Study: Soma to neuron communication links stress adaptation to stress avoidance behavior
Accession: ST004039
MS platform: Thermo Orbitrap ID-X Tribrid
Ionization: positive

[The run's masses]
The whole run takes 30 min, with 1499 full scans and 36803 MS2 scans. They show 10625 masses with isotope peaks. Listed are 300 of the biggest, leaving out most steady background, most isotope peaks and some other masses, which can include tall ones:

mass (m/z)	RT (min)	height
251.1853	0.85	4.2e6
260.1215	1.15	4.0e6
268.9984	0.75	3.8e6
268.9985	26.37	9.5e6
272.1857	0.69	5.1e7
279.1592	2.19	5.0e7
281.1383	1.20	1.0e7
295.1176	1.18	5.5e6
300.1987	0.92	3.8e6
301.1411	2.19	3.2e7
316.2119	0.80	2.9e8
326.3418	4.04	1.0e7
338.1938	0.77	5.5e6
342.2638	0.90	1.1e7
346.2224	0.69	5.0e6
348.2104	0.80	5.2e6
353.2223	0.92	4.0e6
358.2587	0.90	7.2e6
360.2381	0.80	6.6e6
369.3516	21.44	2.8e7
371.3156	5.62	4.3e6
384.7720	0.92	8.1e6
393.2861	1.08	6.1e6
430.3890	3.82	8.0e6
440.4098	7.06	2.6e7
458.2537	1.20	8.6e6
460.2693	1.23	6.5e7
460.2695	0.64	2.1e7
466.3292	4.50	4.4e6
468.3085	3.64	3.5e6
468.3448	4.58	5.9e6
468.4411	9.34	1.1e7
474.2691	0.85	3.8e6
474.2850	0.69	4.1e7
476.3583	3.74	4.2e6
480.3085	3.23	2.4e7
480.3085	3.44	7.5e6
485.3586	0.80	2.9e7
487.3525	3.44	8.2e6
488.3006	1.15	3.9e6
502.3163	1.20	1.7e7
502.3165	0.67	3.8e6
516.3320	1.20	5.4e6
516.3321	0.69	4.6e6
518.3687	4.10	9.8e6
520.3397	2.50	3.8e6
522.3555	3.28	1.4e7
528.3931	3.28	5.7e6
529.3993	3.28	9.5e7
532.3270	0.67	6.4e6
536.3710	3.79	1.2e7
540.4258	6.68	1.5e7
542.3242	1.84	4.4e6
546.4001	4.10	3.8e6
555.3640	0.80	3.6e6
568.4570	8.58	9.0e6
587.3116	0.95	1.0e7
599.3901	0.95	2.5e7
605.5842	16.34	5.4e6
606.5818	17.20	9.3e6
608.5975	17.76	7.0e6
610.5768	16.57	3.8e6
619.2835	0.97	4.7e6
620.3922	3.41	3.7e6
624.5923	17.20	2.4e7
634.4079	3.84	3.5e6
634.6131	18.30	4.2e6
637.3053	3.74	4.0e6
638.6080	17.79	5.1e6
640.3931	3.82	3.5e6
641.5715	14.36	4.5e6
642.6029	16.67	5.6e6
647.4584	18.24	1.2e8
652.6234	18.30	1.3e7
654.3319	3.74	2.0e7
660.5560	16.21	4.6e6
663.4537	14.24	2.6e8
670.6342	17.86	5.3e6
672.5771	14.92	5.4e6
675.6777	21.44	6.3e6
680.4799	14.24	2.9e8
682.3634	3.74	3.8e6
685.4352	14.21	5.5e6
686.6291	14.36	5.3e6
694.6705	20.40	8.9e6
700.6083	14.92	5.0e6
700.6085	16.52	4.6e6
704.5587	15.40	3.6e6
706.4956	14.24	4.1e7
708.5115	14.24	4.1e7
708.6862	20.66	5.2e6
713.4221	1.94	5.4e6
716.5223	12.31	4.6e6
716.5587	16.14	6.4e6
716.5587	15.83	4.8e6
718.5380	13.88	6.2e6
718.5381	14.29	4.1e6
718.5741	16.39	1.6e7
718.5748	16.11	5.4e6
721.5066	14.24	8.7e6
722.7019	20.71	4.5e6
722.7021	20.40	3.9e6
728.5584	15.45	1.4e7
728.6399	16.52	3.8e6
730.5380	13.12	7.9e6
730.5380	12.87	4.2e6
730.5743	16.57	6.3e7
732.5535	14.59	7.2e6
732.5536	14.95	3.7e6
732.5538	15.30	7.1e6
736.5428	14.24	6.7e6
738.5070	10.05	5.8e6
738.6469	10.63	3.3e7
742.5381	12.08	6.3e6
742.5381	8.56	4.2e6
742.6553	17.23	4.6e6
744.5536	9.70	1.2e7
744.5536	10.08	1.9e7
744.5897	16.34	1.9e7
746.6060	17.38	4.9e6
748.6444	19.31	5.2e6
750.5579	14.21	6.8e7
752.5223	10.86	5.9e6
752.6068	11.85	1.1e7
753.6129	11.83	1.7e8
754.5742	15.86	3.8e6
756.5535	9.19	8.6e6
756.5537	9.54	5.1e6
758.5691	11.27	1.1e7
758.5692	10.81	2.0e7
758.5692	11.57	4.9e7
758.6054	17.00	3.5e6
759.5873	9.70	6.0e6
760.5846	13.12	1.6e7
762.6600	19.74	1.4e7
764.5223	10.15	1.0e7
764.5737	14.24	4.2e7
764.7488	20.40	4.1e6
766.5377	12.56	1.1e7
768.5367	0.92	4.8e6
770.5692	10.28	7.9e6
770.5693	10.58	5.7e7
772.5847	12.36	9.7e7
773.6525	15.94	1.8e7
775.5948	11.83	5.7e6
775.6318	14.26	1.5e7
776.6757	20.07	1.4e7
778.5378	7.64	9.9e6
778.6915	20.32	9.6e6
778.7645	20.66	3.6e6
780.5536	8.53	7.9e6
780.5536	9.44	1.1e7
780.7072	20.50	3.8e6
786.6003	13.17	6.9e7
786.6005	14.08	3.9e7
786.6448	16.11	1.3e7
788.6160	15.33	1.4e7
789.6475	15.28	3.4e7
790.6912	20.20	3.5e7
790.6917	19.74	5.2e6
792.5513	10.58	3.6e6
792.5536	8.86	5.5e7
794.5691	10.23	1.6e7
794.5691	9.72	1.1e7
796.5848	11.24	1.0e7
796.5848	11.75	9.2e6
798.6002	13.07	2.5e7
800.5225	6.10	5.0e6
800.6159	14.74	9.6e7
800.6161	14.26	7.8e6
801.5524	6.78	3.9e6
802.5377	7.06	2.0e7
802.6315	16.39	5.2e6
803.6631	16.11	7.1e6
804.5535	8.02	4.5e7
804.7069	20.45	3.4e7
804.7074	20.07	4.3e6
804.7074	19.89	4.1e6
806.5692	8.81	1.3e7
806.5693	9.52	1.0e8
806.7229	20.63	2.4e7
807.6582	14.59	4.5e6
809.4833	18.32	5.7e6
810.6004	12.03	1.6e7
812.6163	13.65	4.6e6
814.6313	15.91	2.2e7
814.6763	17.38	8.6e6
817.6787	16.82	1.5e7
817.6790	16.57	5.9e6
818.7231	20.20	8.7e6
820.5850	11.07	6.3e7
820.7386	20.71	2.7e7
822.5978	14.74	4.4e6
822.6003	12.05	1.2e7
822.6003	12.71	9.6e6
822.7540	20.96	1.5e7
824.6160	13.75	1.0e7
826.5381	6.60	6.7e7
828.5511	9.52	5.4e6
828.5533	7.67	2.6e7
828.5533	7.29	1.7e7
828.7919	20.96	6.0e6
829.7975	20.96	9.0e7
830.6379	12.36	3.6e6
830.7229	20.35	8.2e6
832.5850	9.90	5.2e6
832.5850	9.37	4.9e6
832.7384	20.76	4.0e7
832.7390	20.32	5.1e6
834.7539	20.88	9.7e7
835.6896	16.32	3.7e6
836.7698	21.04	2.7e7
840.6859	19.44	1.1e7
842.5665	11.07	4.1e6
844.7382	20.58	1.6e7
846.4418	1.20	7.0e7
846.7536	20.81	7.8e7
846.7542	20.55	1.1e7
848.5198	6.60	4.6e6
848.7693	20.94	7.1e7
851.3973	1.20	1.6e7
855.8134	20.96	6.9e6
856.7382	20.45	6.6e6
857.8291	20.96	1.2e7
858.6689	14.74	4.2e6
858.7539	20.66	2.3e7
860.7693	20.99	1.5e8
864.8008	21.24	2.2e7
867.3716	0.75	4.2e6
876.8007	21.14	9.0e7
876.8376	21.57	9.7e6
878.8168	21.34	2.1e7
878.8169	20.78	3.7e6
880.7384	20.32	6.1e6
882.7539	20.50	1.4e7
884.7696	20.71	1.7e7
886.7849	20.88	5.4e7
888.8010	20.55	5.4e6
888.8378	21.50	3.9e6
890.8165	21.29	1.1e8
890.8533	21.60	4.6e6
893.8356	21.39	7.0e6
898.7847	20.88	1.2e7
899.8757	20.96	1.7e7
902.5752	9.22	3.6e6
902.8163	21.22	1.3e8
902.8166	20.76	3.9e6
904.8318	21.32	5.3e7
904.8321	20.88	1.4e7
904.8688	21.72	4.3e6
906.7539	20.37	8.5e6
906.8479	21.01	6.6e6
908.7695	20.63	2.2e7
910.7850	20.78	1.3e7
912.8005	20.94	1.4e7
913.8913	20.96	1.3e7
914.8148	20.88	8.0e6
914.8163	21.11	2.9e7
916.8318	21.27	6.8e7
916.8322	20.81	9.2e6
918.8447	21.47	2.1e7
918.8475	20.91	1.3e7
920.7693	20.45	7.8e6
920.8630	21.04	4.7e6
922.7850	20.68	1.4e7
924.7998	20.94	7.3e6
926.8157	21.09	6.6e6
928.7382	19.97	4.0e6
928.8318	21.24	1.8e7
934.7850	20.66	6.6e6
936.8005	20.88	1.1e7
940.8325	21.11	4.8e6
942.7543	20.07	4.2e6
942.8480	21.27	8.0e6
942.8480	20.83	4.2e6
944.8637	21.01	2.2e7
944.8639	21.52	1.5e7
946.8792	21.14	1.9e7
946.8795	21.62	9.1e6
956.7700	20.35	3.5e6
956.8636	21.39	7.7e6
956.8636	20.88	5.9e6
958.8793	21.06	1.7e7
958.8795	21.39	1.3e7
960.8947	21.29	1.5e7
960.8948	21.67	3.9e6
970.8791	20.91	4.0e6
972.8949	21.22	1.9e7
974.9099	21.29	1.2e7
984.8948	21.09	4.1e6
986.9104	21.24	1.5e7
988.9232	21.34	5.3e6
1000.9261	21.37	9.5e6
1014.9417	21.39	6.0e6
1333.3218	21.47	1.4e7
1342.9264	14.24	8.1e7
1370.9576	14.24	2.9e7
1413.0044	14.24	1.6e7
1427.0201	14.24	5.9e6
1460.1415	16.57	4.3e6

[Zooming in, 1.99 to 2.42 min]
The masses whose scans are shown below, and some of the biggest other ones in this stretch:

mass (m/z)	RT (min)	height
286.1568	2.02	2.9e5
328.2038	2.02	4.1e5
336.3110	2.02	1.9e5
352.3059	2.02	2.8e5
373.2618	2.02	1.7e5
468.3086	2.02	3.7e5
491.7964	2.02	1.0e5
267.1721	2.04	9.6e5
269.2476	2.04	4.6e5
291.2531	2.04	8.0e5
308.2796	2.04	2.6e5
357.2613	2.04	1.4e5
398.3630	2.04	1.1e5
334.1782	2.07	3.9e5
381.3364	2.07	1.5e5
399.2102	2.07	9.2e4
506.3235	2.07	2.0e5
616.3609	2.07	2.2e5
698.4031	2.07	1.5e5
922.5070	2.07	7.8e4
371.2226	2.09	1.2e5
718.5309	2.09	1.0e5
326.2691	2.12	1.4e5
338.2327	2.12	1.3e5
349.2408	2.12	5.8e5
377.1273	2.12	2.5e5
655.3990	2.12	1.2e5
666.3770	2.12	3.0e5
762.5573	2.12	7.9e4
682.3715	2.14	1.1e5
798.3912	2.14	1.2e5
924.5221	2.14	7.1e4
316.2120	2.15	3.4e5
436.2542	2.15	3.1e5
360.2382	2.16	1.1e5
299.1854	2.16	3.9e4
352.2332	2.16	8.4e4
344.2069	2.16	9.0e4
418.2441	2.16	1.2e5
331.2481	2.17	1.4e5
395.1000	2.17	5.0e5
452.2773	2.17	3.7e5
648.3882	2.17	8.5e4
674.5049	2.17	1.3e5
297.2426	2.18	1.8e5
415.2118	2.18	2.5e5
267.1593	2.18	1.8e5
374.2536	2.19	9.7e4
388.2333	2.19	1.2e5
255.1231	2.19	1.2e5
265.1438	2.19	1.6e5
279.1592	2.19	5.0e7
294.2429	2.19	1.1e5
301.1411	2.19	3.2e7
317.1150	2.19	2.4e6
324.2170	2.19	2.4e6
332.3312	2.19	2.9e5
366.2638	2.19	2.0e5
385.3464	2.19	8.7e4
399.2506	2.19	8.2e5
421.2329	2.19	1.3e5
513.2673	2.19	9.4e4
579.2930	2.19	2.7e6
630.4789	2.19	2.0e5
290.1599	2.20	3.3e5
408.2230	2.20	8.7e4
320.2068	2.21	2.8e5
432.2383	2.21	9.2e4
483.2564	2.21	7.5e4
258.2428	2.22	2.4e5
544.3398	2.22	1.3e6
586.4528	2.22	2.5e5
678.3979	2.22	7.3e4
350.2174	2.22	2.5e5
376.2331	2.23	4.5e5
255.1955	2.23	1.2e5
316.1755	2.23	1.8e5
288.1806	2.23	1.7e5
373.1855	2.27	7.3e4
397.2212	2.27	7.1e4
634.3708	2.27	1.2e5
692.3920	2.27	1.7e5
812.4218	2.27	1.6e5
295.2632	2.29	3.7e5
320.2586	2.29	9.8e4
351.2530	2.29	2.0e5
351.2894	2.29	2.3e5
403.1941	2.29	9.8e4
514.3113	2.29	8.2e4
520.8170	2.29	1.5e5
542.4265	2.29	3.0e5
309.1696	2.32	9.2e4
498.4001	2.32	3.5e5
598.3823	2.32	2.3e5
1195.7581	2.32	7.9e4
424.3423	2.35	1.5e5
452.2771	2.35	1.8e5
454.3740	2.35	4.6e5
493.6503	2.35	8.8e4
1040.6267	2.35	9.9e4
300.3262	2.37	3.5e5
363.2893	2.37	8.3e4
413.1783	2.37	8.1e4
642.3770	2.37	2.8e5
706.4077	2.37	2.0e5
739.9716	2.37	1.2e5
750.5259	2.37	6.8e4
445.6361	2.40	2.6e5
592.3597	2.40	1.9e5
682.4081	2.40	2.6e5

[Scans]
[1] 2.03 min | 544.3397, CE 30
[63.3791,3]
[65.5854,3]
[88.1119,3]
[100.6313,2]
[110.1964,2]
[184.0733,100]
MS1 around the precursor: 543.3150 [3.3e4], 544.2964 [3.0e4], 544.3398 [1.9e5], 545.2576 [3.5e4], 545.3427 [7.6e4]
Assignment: Likely the lipid LPC 20:4 (C28H50NO7P, [M+H]+). This scan alone may not settle the call.
Annotated peaks:
- 184.0733: C5H15NO4P+

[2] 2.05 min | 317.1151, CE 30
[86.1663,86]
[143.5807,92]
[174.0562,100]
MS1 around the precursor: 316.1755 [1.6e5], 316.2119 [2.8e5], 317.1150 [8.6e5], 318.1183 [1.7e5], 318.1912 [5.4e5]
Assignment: Ion formula C16H22KO4+; adduct and structure open. This ion alone may not settle the call. Much of the strong signal is not assigned to this ion.

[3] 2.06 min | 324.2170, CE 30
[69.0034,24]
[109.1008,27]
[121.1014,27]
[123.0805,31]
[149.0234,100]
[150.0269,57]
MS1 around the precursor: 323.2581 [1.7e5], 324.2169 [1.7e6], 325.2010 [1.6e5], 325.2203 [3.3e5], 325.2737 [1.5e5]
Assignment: Tentative composition C18H30NO4+. Class: Benzene and substituted derivatives.
Annotated peaks:
- 109.1008: C8H13+
- 121.1014: C9H13+
- 123.0805: C8H11O+
- 149.0234: C8H5O3+
Candidates for C18H26O4 [M+NH4]+, with the chance of each:
- Dipentyl phthalate, CCCCCOC(=O)c1ccccc1C(=O)OCCCCC 0.26
- not listed 0.74

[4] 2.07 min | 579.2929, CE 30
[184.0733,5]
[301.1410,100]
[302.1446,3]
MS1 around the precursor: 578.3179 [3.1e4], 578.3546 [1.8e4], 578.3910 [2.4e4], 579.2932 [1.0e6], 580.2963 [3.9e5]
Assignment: Appears at about the same time as scan 2, and the two masses fit one molecule, C16H22O4, as [M+K]+ there and [2M+Na]+ here. So this ion is probably C32H44NaO8+.
Annotated peaks:
- 301.1410: C16H22NaO4+

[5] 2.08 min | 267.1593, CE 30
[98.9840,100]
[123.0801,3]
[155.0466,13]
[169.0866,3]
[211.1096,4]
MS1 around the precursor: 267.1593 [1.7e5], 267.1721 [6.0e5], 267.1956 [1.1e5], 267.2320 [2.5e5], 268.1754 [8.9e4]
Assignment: Ion formula C15H23O4+; adduct and structure open. This scan alone may not settle the call. Much of the strong signal is not assigned to this ion. The spectrum may be mixed.

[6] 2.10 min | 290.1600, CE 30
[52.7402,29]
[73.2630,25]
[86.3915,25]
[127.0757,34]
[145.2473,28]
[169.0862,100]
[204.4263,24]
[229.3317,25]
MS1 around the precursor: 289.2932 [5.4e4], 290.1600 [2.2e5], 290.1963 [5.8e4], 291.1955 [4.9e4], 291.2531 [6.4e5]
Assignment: Ion formula C13H24NO6+; adduct and structure open. This scan alone may not settle the call. Much of the strong signal is not assigned to this ion.

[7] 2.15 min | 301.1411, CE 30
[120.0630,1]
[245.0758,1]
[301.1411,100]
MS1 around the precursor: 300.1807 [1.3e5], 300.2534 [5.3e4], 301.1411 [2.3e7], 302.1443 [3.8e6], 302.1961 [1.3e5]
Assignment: Appears at about the same time as scan 2, and the two masses fit one molecule, C16H22O4, as [M+K]+ there and [M+Na]+ here. So this ion is probably C16H22NaO4+.

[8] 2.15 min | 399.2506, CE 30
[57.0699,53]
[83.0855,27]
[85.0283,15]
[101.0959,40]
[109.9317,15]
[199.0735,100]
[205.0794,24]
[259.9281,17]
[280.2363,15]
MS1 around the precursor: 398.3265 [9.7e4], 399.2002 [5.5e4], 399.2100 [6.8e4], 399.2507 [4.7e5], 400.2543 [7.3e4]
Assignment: Tentatively Tri(butoxyethyl)phosphate, CCCCOCCOP(=O)(OCCOCCCC)OCCOCCCC (C18H39O7P, [M+H]+). Class: Organic phosphoric acids and derivatives.
Annotated peaks:
- 57.0699: C4H9+
- 83.0855: C6H11+
- 85.0283: C4H5O2+
- 101.0959: C6H13O+
- 199.0735: C6H16O5P+
Candidates for C18H39O7P [M+H]+, with the chance of each:
- Tri(butoxyethyl)phosphate, CCCCOCCOP(=O)(OCCOCCCC)OCCOCCCC 0.63
- tris(4-ethoxybutyl) phosphate, CCOCCCCOP(=O)(OCCCCOCC)OCCCCOCC 0.04
- tris(3-hydroxyhexyl) phosphate, CCCC(O)CCOP(=O)(OCCC(O)CCC)OCCC(O)CCC 0.03
- not listed 0.30

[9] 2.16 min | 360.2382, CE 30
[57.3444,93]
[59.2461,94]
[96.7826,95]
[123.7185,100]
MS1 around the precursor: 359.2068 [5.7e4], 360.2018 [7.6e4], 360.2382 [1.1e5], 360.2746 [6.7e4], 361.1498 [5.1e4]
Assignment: Tentative composition C18H34NO6+. This scan alone may not settle the call. Much of the strong signal is not assigned to this ion. The spectrum may be mixed.

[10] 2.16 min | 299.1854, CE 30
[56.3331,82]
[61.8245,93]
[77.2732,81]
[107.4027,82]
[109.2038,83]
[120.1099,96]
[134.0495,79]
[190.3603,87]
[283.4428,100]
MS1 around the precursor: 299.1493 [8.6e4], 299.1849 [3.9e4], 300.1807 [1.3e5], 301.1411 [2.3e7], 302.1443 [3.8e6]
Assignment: Tentative composition C16H27O5+. This ion alone may not settle the call. Much of the strong signal is not assigned to this ion. The spectrum may be mixed.

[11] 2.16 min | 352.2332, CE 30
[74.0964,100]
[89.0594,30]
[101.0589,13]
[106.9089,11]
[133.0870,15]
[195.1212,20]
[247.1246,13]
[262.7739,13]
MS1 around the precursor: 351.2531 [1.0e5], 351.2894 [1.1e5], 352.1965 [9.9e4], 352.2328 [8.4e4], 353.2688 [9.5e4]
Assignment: Tentative composition C16H34NO7+. This scan alone may not settle the call. The spectrum may be mixed.
Annotated peaks:
- 74.0964: C4H12N+
- 89.0594: C4H9O2+
- 101.0589: C5H9O2+

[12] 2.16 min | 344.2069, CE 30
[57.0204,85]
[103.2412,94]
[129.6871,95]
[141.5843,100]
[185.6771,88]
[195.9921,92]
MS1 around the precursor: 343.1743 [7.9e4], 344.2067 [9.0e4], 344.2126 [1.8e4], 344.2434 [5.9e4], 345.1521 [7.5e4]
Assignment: Tentative composition C17H30NO6+. This ion alone may not settle the call. Much of the strong signal is not assigned to this ion. The spectrum may be mixed.

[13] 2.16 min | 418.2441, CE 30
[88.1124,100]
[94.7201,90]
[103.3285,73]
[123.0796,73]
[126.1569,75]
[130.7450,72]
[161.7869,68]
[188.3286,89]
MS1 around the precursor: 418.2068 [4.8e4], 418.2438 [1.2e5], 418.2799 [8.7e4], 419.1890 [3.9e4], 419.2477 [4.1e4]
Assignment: Tentative composition C20H36NO8+. This scan alone may not settle the call. Much of the strong signal is not assigned to this ion. The spectrum may be mixed.

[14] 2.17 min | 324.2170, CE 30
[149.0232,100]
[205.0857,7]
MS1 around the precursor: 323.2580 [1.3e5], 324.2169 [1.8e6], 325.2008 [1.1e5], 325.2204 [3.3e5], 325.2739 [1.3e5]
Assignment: [M+NH4]+ of C18H26O4; a weak lead is 2-O-(3-methylbutyl) 1-O-pentyl benzene-1,2-dicarboxylate, CCCCCOC(=O)c1ccccc1C(=O)OCCC(C)C or something close to it. Class: Benzene and substituted derivatives.
Annotated peaks:
- 149.0232: C8H5O3+

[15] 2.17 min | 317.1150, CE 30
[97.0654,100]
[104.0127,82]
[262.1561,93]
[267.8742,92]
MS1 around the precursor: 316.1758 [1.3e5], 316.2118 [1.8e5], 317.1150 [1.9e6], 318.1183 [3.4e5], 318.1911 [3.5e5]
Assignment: Ion C16H22KO4+, likely [M+K]+ of C16H22O4; structure open. Class: Benzene and substituted derivatives. This ion alone may not settle the call.
Annotated peaks:
- 97.0654: C6H9O+

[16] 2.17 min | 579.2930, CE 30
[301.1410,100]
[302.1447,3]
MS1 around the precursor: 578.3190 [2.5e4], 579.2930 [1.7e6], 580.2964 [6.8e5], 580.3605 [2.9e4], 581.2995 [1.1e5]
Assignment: Comes out with scan 15, and the two masses fit one molecule, C16H22O4, as [M+K]+ there and [2M+Na]+ here. That would make the ion C32H44NaO8+.
Annotated peaks:
- 301.1410: C16H22NaO4+

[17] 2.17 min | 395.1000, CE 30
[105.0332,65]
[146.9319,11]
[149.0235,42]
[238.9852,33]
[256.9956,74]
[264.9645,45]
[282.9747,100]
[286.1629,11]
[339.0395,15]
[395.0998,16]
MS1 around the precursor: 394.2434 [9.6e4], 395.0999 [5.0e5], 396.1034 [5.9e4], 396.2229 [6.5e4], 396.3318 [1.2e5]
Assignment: Ranked ion formulas (unconfirmed): C18H20ClN2O6+, score 0.49. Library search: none.

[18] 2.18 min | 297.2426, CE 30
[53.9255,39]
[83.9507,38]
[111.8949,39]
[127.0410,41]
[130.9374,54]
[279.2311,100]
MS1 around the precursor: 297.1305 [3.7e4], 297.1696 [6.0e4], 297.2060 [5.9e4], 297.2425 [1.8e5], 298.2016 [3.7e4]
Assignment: Tentative composition C18H33O3+. Much of the strong signal is not assigned to this ion.

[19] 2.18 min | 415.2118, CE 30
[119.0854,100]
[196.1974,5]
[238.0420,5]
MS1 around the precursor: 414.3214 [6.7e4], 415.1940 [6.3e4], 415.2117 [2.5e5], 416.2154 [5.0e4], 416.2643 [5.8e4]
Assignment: Ion formula C24H31O6+; adduct and structure open. This scan alone may not settle the call.
Annotated peaks:
- 119.0854: C9H11+
Candidates, with the chance of each:
- Schizandrin, COc1cc2c(c(OC)c1OC)-c1c(cc(OC)c(OC)c1OC)CC(C)(O)C(C)C2 as [M+H-H2O]+ 0.23
- Dimethyldibenzylidene sorbitol, Cc1ccc(C2OC3COC(c4ccc(C)c(C)c4)OC3C(C(O)CO)O2)cc1C as [M+H]+ 0.05
- CCc1ccc(C2OC3COC(c4ccc(CC)cc4)OC3C(C(O)CO)O2)cc1 as [M+H]+ 0.03
- not listed 0.69

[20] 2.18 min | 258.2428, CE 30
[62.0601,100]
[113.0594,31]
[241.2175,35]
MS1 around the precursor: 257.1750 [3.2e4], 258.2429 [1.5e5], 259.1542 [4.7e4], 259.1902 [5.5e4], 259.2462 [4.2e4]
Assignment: Ion C15H32NO2+, likely [M+H]+ of C15H31NO2; structure open.
Annotated peaks:
- 62.0601: C2H8NO+
- 113.0594: C6H9O2+
Candidates for C15H31NO2 [M+H]+, with the chance of each:
- NAE 13:0, CCCCCCCCCCCCC(=O)NCCO 0.50
- 2-aminoethyl tridecanoate, CCCCCCCCCCCCC(=O)OCCN 0.03
- not listed 0.47

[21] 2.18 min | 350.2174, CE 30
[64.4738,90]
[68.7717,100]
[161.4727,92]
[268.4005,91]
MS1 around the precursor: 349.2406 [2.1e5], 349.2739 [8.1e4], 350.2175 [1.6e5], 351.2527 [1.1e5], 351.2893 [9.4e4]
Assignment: Ion formula C16H32NO7+; adduct and structure open. This scan alone may not settle the call. Much of the strong signal is not assigned to this ion.

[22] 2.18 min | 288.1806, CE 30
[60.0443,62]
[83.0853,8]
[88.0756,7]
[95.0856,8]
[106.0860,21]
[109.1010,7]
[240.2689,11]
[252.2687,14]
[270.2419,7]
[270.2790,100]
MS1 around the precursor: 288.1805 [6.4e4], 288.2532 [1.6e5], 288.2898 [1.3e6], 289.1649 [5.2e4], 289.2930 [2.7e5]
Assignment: Ion formula C14H26NO5+; adduct and structure open. This scan alone may not settle the call. Much of the strong signal is not assigned to this ion. The spectrum may be mixed.

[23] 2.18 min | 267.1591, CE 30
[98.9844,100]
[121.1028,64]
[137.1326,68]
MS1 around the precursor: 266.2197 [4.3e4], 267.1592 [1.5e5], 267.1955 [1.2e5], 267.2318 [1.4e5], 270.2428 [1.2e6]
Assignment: Ion formula C15H23O4+; adduct and structure open. This scan alone may not settle the call. Much of the strong signal is not assigned to this ion. The spectrum may be mixed.

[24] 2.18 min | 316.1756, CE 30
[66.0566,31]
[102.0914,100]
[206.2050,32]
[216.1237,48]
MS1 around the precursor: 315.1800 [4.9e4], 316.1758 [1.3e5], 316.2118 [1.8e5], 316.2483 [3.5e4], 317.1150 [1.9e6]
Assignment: Tentative composition C15H26NO6+. The spectrum may be mixed.
Annotated peaks:
- 102.0914: C5H12NO+
- 216.1237: C10H18NO4+

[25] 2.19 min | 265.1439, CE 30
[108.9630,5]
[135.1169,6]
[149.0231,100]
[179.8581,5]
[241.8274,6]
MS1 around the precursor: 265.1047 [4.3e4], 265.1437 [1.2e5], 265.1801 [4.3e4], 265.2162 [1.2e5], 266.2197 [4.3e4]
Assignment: Small ions: 135.1169 C10H15+. Ranked ion formulas (unconfirmed): C15H21O4+, score 0.36. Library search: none. The spectrum may be mixed.

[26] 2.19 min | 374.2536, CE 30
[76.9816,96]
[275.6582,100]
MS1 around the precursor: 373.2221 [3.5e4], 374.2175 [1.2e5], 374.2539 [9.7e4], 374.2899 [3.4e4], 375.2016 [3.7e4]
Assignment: Ion formula C19H36NO6+; adduct and structure open. This scan alone may not settle the call. Much of the strong signal is not assigned to this ion. The spectrum may be mixed.

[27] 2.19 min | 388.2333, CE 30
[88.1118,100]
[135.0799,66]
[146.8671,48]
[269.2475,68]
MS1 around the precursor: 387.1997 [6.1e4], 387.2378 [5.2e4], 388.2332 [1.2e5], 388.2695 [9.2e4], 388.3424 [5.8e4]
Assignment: Tentative composition C19H34NO7+. This ion alone may not settle the call. The spectrum may be mixed.
Annotated peaks:
- 88.1118: C5H14N+
- 135.0799: C9H11O+
- 269.2475: C17H33O2+

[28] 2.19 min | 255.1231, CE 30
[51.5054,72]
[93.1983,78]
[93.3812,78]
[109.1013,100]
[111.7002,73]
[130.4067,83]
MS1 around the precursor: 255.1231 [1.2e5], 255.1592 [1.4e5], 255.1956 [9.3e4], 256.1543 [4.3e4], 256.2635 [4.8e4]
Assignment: Tentative composition C13H19O5+. This scan alone may not settle the call. Much of the strong signal is not assigned to this ion. The spectrum may be mixed.

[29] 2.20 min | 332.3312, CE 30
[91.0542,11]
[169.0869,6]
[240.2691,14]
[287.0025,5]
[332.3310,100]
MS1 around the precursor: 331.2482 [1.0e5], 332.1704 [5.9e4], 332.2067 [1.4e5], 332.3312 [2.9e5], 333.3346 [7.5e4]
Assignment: [M]+ of C23H42N; a weak lead is Benzyl-dimethyl-tetradecylammonium, CCCCCCCCCCCCCC[N+](C)(C)Cc1ccccc1 or something close to it. Class: Benzene and substituted derivatives.
Annotated peaks:
- 91.0542: C7H7+
- 240.2691: C16H34N+ (loss of C7H8)
- 332.3310: C23H42N+ precursor
Candidates for C23H42N [M]+, with the chance of each:
- Benzyl-dimethyl-tetradecylammonium, CCCCCCCCCCCCCC[N+](C)(C)Cc1ccccc1 0.32
- not listed 0.68

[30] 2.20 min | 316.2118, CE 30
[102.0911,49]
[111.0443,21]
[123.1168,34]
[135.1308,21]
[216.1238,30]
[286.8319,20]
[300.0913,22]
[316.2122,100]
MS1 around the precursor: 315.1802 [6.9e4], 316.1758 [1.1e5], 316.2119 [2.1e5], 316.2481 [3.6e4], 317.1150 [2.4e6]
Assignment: Tentatively COC(=O)CCC(=O)OCCN1C(C)(C)CC(O)CC1(C)C (C16H29NO5, [M+H]+).
Annotated peaks:
- 102.0911: C5H12NO+
- 111.0443: C6H7O2+
- 123.1168: C9H15+
- 316.2122: C16H30NO5+ precursor
Candidates for C16H29NO5 [M+H]+, with the chance of each:
- COC(=O)CCC(=O)OCCN1C(C)(C)CC(O)CC1(C)C 0.53
- C=C(CC(=O)OC)OOCCN1C(C)(C)CC(O)CC1(C)C 0.08
- not listed 0.39

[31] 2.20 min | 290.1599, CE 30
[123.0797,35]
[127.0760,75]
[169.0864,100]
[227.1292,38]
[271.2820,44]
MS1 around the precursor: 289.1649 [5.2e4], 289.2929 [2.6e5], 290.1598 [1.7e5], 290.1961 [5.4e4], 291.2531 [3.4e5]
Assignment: Ion C13H24NO6+, likely [M+NH4]+ of C13H20O6; structure open. This scan alone may not settle the call.
Annotated peaks:
- 123.0797: C8H11O+
- 127.0760: C7H11O2+
- 169.0864: C9H13O3+

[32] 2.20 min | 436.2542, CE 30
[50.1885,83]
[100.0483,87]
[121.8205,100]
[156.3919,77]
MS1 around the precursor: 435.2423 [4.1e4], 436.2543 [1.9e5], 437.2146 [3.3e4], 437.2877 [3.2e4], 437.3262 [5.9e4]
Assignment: Tentative composition C20H38NO9+. This ion alone may not settle the call. Much of the strong signal is not assigned to this ion.

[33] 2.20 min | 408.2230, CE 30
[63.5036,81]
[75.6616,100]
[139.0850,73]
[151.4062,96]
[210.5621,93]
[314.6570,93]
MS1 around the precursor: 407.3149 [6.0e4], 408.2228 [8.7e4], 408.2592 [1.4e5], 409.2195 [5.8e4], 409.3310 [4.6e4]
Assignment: Tentative composition C18H34NO9+. This ion alone may not settle the call. Much of the strong signal is not assigned to this ion. The spectrum may be mixed.

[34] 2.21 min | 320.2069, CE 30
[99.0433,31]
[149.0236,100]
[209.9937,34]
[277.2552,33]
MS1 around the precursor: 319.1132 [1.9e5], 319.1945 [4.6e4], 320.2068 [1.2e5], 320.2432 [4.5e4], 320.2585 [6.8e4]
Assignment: Ion formula C15H30NO6+; adduct and structure open. This scan alone may not settle the call. The spectrum may be mixed.
Annotated peaks:
- 99.0433: C5H7O2+
- 149.0236: C8H5O3+

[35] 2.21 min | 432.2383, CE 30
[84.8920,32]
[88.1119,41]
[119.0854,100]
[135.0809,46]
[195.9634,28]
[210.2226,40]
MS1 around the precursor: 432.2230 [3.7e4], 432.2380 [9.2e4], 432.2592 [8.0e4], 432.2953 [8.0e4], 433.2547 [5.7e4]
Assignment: Tentative composition C24H34NO6+. This scan alone may not settle the call. The spectrum may be mixed.
Annotated peaks:
- 88.1119: C5H14N+
- 119.0854: C9H11+
- 135.0809: C9H11O+

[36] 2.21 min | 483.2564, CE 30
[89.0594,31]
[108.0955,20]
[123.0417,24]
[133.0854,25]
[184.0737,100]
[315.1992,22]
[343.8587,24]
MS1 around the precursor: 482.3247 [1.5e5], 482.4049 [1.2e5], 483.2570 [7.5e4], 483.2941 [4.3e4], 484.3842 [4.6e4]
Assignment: Small ions: 133.0854 C6H13O3+, 89.0594 C4H9O2+. Formula: undetermined. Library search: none. The spectrum may be mixed.

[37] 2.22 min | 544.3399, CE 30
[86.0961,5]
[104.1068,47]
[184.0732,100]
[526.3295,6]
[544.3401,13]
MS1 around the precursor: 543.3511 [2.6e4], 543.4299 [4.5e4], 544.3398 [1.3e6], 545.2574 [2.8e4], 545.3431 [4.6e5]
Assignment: lysophosphatidylcholine; LPC 20:4; C28H50NO7P; [M+H]+.
Annotated peaks:
- 86.0961: C5H12N+
- 104.1068: C5H14NO+
- 184.0732: C5H15NO4P+
- 526.3295: C28H49NO6P+ (loss of H2O)
- 544.3401: C28H51NO7P+ precursor

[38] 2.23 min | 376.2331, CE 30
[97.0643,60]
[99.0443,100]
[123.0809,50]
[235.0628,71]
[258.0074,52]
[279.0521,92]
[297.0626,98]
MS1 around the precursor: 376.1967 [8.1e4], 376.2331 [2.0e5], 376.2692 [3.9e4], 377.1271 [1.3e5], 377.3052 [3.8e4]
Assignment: Tentative composition C18H34NO7+. This scan alone may not settle the call. Much of the strong signal is not assigned to this ion.

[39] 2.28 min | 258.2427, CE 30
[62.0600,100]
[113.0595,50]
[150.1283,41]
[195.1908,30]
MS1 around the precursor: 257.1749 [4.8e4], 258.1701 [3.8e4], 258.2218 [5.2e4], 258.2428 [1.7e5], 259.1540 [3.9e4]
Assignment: Ion formula C15H32NO2+; adduct and structure open.
Annotated peaks:
- 62.0600: C2H8NO+
- 113.0595: C6H9O2+
Candidates for C15H31NO2 [M+H]+, with the chance of each:
- NAE 13:0, CCCCCCCCCCCCC(=O)NCCO 0.16
- not listed 0.84

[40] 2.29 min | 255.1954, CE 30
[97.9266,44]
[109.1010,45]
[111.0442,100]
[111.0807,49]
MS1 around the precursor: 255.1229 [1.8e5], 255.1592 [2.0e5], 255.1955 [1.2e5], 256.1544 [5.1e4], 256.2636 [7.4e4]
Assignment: Ion formula C15H27O3+; adduct and structure open.
Annotated peaks:
- 109.1010: C8H13+
- 111.0442: C6H7O2+
- 111.0807: C7H11O+
Candidates for C15H26O3 [M+H]+, with the chance of each:
- 2-ethoxy-6-octyl-2H-pyran-5-one, CCCCCCCCC1OC(OCC)C=CC1=O 0.05
- 4-decyl-3-hydroxy-2-methyl-2H-furan-5-one, CCCCCCCCCCC1=C(O)C(C)OC1=O 0.04
- pentadecane-2,5,8-trione, CCCCCCCC(=O)CCC(=O)CCC(C)=O 0.04
- not listed 0.87

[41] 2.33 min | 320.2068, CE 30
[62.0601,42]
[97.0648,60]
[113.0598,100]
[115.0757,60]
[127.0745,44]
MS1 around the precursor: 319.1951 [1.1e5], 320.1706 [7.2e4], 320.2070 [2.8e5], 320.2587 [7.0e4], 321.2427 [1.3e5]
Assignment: Ion formula C15H30NO6+; adduct and structure open.
Annotated peaks:
- 62.0601: C2H8NO+
- 97.0648: C6H9O+
- 113.0598: C6H9O2+
- 115.0757: C6H11O2+
- 127.0745: C7H11O2+

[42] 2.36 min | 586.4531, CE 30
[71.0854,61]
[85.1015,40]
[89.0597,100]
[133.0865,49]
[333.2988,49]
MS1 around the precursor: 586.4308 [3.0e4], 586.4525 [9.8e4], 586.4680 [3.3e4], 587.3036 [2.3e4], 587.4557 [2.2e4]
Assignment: Ion C29H64NO10+, likely [M+NH4]+ of C29H60O10; structure open. The spectrum may be mixed.
Annotated peaks:
- 71.0854: C5H11+
- 85.1015: C6H13+
- 89.0597: C4H9O2+
- 133.0865: C6H13O3+
- 333.2988: C19H41O4+

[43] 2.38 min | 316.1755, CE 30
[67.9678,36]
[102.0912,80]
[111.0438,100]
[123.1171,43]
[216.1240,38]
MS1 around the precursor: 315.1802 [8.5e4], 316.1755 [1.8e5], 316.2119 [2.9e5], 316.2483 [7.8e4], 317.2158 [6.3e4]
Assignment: Tentative composition C15H26NO6+. This scan alone may not settle the call. The spectrum may be mixed.
Annotated peaks:
- 102.0912: C5H12NO+
- 111.0438: C6H7O2+
- 123.1171: C9H15+

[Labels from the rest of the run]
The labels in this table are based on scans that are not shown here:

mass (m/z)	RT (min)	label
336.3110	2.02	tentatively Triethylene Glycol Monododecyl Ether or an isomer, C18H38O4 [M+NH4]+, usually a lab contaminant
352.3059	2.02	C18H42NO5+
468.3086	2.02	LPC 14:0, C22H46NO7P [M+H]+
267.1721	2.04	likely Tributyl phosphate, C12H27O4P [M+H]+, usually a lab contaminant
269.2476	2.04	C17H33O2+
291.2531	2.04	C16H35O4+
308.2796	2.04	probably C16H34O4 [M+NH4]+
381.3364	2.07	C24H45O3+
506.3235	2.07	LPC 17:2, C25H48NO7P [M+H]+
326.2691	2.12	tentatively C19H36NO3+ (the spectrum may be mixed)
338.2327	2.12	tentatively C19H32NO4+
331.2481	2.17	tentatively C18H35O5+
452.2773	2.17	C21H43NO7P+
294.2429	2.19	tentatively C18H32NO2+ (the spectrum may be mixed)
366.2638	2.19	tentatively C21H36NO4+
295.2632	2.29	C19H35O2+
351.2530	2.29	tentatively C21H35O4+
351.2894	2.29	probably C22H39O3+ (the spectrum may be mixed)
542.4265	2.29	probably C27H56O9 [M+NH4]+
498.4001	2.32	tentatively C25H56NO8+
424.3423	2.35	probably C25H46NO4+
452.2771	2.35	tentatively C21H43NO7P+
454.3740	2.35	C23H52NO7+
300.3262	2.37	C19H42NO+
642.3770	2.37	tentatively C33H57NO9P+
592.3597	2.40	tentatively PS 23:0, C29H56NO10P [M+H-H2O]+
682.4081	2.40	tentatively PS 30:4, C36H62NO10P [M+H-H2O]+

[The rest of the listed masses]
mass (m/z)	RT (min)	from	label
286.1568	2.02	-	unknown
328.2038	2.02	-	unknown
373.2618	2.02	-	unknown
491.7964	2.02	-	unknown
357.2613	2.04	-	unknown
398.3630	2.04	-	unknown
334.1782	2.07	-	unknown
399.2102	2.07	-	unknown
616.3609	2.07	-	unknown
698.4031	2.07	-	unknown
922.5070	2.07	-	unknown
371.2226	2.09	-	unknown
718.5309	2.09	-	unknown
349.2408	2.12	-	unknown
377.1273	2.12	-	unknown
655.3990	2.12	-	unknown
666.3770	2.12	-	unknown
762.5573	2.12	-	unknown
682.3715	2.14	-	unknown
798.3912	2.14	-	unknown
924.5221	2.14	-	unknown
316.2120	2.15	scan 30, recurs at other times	tentatively COC(=O)CCC(=O)OCCN1C(C)(C)CC(O)CC1(C)C, C16H29NO5 [M+H]+, usually a lab contaminant (perhaps background, or a peak's tail)
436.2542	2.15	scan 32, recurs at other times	tentatively C20H38NO9+ (the spectrum may be mixed) (perhaps background, or a peak's tail)
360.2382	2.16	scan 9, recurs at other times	tentatively C18H34NO6+ (the spectrum may be mixed) (perhaps background, or a peak's tail)
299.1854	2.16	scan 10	tentatively C16H27O5+ (the spectrum may be mixed)
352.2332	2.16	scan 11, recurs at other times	tentatively C16H34NO7+ (the spectrum may be mixed) (perhaps background, or a peak's tail)
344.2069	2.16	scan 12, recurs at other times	tentatively C17H30NO6+ (the spectrum may be mixed) (perhaps background, or a peak's tail)
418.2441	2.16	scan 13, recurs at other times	tentatively C20H36NO8+ (the spectrum may be mixed) (perhaps background, or a peak's tail)
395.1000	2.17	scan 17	unknown
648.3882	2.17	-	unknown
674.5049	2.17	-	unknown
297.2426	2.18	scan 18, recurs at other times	tentatively C18H33O3+ (the spectrum may be mixed) (perhaps background, or a peak's tail)
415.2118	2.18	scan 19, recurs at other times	probably C24H31O6+ (perhaps background, or a peak's tail)
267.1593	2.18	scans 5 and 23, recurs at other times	probably C15H23O4+ (the spectrum may be mixed) (perhaps background, or a peak's tail)
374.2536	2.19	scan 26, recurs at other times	probably C19H36NO6+ (the spectrum may be mixed) (perhaps background, or a peak's tail)
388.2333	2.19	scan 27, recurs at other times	tentatively C19H34NO7+ (the spectrum may be mixed) (perhaps background, or a peak's tail)
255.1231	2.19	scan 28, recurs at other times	tentatively C13H19O5+ (the spectrum may be mixed) (perhaps background, or a peak's tail)
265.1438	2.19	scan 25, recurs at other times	unknown (perhaps background, or a peak's tail)
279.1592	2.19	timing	probably [M+H]+ of the molecule that gives 317.1150 (C16H22O4)
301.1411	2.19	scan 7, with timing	probably [M+Na]+ of the molecule that gives 317.1150 (C16H22O4)
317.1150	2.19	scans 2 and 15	probably C16H22O4 [M+K]+
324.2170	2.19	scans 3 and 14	tentatively 2-O-(3-methylbutyl) 1-O-pentyl benzene-1,2-dicarboxylate or an isomer, C18H26O4 [M+NH4]+, usually a lab contaminant
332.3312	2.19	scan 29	tentatively Benzyl-dimethyl-tetradecylammonium or an isomer, C23H42N [M]+, usually a lab contaminant
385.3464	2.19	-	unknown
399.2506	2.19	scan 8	tentatively Tri(butoxyethyl)phosphate, C18H39O7P [M+H]+, usually a lab contaminant
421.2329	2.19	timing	probably [M+Na]+ of the molecule that gives 399.2506 (tentatively Tri(butoxyethyl)phosphate), usually a lab contaminant
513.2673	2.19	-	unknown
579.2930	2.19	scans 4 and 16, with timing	probably [2M+Na]+ of the molecule that gives 317.1150 (C16H22O4)
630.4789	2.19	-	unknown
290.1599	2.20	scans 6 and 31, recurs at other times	probably C13H20O6 [M+NH4]+ (perhaps background, or a peak's tail)
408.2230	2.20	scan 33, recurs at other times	tentatively C18H34NO9+ (the spectrum may be mixed) (perhaps background, or a peak's tail)
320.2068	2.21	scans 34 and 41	probably C15H30NO6+ (the spectrum may be mixed)
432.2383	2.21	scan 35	tentatively C24H34NO6+ (the spectrum may be mixed)
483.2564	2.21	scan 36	unknown
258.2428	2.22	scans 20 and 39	probably C15H31NO2 [M+H]+
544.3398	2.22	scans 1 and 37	likely LPC 20:4, C28H50NO7P [M+H]+
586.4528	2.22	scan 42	probably C29H60O10 [M+NH4]+ (the spectrum may be mixed)
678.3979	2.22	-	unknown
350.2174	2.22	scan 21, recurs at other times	probably C16H32NO7+ (the spectrum may be mixed) (perhaps background, or a peak's tail)
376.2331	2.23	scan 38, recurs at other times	tentatively C18H34NO7+ (the spectrum may be mixed) (perhaps background, or a peak's tail)
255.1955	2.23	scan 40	C15H27O3+
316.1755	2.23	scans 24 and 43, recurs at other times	tentatively C15H26NO6+ (the spectrum may be mixed) (perhaps background, or a peak's tail)
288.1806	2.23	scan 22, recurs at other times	probably C14H26NO5+ (the spectrum may be mixed) (perhaps background, or a peak's tail)
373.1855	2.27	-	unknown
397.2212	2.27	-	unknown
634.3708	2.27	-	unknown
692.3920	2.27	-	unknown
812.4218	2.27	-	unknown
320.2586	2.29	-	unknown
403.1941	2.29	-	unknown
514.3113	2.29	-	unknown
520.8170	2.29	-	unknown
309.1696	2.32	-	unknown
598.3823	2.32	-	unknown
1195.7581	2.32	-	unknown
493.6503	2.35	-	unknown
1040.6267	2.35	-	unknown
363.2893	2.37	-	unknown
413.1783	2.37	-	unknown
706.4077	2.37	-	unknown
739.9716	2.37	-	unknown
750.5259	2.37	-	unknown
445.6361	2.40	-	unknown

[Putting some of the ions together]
- At 2.19 min, 2 masses probably come from one molecule, tentatively Tri(butoxyethyl)phosphate (C18H39O7P), usually a lab contaminant: 399.2506 [M+H]+ and 421.2329 [M+Na]+.
- At 2.19 min, 4 masses probably come from one molecule, C16H22O4: 317.1150 [M+K]+, 279.1592 [M+H]+, 301.1411 [M+Na]+ and 579.2930 [2M+Na]+.